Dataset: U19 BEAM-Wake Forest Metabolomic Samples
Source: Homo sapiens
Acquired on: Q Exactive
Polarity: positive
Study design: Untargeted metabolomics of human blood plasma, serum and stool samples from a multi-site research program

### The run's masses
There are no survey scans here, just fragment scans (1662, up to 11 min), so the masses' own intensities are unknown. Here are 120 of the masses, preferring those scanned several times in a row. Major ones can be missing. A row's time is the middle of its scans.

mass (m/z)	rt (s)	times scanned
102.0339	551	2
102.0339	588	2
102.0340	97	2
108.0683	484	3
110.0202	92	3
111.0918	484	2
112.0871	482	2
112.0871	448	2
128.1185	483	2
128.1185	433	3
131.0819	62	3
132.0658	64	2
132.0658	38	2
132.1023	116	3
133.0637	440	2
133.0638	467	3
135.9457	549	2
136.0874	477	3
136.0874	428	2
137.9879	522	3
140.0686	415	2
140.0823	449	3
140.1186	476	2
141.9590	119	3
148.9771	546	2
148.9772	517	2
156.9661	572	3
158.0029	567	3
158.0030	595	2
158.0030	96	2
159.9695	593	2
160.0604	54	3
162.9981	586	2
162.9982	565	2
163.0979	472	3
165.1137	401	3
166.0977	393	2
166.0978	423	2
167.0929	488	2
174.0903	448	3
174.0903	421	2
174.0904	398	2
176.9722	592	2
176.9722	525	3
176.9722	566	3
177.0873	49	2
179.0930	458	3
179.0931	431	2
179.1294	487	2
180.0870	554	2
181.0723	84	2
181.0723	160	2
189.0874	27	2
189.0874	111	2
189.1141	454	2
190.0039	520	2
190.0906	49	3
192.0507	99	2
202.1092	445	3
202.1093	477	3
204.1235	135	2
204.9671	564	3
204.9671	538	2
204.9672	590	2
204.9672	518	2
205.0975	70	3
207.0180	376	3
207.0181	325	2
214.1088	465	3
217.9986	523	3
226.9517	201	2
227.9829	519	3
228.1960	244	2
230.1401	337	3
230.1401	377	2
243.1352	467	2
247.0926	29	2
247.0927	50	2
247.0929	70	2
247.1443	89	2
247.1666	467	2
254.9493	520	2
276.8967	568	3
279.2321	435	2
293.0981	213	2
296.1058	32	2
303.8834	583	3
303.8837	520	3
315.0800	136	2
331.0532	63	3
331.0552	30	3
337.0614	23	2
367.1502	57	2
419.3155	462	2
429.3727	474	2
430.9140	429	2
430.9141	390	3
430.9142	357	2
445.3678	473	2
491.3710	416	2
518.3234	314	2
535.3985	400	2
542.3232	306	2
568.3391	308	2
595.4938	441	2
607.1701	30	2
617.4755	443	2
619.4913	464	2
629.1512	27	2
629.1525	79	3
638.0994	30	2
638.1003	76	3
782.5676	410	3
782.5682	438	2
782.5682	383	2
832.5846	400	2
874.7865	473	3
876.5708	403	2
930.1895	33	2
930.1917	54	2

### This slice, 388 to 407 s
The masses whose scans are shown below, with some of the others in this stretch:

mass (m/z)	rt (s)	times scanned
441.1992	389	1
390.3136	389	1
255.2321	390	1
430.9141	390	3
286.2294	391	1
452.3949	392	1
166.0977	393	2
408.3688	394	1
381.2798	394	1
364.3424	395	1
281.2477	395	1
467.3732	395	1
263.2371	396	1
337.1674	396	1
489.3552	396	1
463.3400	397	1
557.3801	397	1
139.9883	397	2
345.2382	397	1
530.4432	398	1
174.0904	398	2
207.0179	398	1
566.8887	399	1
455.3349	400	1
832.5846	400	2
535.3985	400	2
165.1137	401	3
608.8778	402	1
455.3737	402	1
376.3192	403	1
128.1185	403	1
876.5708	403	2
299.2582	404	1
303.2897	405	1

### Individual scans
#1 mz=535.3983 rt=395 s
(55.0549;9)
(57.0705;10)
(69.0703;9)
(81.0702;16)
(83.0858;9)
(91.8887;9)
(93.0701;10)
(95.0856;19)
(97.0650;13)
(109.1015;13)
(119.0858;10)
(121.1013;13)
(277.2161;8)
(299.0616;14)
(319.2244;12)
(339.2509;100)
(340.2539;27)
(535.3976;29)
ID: Small ions: 121.1013 C9H13+, 119.0858 C9H11+, 109.1015 C8H13+, 97.0650 C6H9O+, 95.0856 C7H11+, 93.0701 C7H9+, 83.0858 C6H11+, 81.0702 C6H9+, 69.0703 C5H9+. No formula scored well. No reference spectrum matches.

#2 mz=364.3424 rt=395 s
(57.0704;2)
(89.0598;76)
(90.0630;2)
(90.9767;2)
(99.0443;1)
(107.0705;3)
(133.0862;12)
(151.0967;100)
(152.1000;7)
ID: [M+NH4]+ of C20H42O4; a weak lead is 2-[2-(2-tetradecoxyethoxy)ethoxy]ethanol, CCCCCCCCCCCCCCOCCOCCOCCO or something close to it. (p = 0.59). Class: Organooxygen compounds.
Assigned peaks:
  m/z 151.0967 C6H15O4+

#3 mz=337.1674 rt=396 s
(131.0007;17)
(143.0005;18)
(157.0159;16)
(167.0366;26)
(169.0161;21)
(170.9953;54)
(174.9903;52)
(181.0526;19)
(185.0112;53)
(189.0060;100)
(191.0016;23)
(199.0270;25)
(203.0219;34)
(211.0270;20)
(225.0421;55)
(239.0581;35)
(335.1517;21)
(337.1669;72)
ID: Reads as metal adduct ion. (p = 0.88)

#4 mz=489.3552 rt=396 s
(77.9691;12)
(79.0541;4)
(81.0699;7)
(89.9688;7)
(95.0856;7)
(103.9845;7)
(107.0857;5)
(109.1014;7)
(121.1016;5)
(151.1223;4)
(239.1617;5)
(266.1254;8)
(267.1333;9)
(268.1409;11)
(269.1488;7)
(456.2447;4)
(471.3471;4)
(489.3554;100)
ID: Ion formula C28H50NaO5+; adduct and structure open. Another ion of the same compound would help confirm this.

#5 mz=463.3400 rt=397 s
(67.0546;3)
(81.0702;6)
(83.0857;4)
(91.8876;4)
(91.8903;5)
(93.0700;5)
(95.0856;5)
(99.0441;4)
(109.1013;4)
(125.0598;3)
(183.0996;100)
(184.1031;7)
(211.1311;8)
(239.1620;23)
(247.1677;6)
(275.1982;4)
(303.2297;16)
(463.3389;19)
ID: Small ions: 95.0856 C7H11+, 81.0702 C6H9+. Tentative formulas, best first: C26H48NaO5+, score 0.10. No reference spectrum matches.

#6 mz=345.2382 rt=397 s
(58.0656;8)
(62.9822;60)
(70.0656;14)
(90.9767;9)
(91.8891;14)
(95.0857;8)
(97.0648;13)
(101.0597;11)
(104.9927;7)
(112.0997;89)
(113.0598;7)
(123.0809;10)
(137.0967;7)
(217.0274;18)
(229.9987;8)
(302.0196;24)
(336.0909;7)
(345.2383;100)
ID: Small ions: 137.0967 C9H13O+, 123.0809 C8H11O+, 113.0598 C6H9O2+, 101.0597 C5H9O2+, 97.0648 C6H9O+, 95.0857 C7H11+, 70.0656 C4H8N+, 58.0656 C3H8N+. Commonly read as 70.0656 (proline immonium), though other structures fit. No formula scored well. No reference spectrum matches.

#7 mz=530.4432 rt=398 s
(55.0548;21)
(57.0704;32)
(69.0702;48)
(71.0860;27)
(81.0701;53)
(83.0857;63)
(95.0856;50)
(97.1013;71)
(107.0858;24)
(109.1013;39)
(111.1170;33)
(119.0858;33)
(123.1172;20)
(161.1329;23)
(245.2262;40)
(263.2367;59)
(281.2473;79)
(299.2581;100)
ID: Likely formula C30H56O6 ([M+NH4]+, ion C30H60NO6+). A better scan would help confirm this. (p = 0.83).
Assigned peaks:
  m/z 299.2581 C18H35O3+
  m/z 281.2473 C18H33O2+
  m/z 263.2367 C18H31O+
  m/z 245.2262 C18H29+
  m/z 161.1329 C12H17+
  m/z 123.1172 C9H15+
  m/z 119.0858 C9H11+
  m/z 111.1170 C8H15+
  m/z 109.1013 C8H13+
  m/z 107.0858 C8H11+
  m/z 97.1013 C7H13+
  m/z 95.0856 C7H11+
  m/z 83.0857 C6H11+
  m/z 81.0701 C6H9+
  m/z 71.0860 C5H11+
  m/z 69.0702 C5H9+
  m/z 57.0704 C4H9+
  m/z 55.0548 C4H7+

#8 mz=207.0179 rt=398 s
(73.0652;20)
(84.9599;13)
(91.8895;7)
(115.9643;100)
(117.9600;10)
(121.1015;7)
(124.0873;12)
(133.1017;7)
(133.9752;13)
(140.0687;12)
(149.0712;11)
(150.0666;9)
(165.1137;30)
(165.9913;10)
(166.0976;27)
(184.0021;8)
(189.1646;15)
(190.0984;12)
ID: No formula scored well. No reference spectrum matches.

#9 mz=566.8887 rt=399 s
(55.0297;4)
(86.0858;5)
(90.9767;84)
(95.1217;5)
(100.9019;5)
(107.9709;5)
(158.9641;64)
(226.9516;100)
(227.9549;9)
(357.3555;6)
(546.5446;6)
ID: Reads as salt cluster ion. (p = 0.80)

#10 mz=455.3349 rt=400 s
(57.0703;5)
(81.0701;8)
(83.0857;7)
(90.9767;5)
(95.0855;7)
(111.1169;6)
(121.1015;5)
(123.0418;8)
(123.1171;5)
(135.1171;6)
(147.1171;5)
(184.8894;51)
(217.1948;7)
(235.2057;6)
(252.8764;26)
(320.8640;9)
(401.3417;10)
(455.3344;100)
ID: Best ion formula, uncertain: C24H48NaO6+. A better scan would help confirm this.

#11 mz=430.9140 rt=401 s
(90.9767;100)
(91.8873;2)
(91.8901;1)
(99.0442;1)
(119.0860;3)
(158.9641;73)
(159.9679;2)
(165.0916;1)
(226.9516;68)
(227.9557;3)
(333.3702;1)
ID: Reads as salt cluster ion. (p = 0.84)

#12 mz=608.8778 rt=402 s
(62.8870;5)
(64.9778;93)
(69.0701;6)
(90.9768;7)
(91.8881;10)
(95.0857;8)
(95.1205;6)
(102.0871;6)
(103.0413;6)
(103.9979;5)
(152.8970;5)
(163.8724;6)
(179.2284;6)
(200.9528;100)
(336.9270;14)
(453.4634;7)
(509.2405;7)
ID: Reads as inorganic or metal-containing ion. (p = 0.80)

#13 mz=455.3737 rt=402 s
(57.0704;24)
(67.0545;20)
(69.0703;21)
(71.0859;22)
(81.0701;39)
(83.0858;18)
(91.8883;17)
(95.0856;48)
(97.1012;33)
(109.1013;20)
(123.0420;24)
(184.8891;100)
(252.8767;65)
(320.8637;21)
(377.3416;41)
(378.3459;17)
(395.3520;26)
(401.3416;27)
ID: Best ion formula, uncertain: C27H51O5+. The call may need more than this one scan. (p = 0.63).
Assigned peaks:
  m/z 401.3416 C27H45O2+ loss of 3 H2O
  m/z 395.3520 C25H47O3+ loss of C2H4O2
  m/z 377.3416 C25H45O2+ loss of C2H6O3
  m/z 109.1013 C8H13+
  m/z 97.1012 C7H13+
  m/z 95.0856 C7H11+
  m/z 83.0858 C6H11+
  m/z 81.0701 C6H9+
  m/z 71.0859 C5H11+
  m/z 69.0703 C5H9+
  m/z 67.0545 C5H7+
  m/z 57.0704 C4H9+

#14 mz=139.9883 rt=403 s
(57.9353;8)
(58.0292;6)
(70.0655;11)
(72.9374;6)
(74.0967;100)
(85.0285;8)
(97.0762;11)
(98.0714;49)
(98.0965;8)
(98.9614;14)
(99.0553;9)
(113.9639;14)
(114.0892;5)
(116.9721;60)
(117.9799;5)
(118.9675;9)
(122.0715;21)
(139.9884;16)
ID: Reads as inorganic or metal-containing ion. A better scan would help confirm this. (p = 0.78)

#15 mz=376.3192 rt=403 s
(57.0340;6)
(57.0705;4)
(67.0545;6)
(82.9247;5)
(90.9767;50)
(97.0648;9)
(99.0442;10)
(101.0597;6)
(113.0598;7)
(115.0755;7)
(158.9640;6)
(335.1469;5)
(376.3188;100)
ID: Ion formula C22H43NNaO2+; adduct and structure open. Another ion of the same compound would help confirm this.

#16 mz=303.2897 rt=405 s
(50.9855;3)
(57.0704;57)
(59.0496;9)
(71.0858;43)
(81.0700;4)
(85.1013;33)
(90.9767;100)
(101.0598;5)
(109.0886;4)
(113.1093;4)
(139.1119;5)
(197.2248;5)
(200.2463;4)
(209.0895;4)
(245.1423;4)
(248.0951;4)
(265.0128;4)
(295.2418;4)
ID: Ion formula C18H39O3+; adduct and structure open. (p = 0.99). Class: Organooxygen compounds.
Assigned peaks:
  m/z 139.1119 C9H15O+
  m/z 101.0598 C5H9O2+
  m/z 85.1013 C6H13+
  m/z 71.0858 C5H11+
  m/z 59.0496 C3H7O+
  m/z 57.0704 C4H9+

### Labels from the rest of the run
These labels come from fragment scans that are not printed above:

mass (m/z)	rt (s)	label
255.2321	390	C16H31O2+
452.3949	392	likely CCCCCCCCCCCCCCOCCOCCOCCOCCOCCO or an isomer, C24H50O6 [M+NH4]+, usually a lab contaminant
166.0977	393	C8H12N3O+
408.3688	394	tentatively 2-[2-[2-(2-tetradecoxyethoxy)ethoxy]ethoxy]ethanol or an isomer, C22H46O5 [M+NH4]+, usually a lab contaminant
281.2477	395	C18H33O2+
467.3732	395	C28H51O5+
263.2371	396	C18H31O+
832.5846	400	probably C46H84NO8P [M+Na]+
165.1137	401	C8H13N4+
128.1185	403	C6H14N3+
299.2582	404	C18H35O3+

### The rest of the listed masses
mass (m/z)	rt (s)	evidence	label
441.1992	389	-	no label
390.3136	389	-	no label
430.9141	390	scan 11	probably a salt cluster ion
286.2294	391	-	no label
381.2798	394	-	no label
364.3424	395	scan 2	tentatively 2-[2-(2-tetradecoxyethoxy)ethoxy]ethanol or an isomer, C20H42O4 [M+NH4]+, usually a lab contaminant
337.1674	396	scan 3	probably a metal adduct ion
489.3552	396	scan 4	probably C28H50NaO5+
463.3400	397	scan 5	no label
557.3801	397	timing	probably [M+2Na-H]+ of the molecule that gives 530.4432 (C30H56O6)
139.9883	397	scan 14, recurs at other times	probably an inorganic or metal-containing ion (perhaps background, or a peak's tail)
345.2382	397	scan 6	no label
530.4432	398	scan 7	probably C30H56O6 [M+NH4]+
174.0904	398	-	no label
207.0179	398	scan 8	no label
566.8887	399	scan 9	probably a salt cluster ion
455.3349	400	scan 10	tentatively C24H48NaO6+
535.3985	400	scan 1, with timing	probably [M+Na]+ of the molecule that gives 530.4432 (C30H56O6)
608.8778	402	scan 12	probably an inorganic or metal-containing ion
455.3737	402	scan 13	tentatively C27H51O5+
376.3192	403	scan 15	probably C22H43NNaO2+
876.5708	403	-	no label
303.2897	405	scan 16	C18H39O3+

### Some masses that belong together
- At 398 s, 3 masses probably come from one molecule, C30H56O6: 530.4432 [M+NH4]+, 535.3985 [M+Na]+ and 557.3801 [M+2Na-H]+.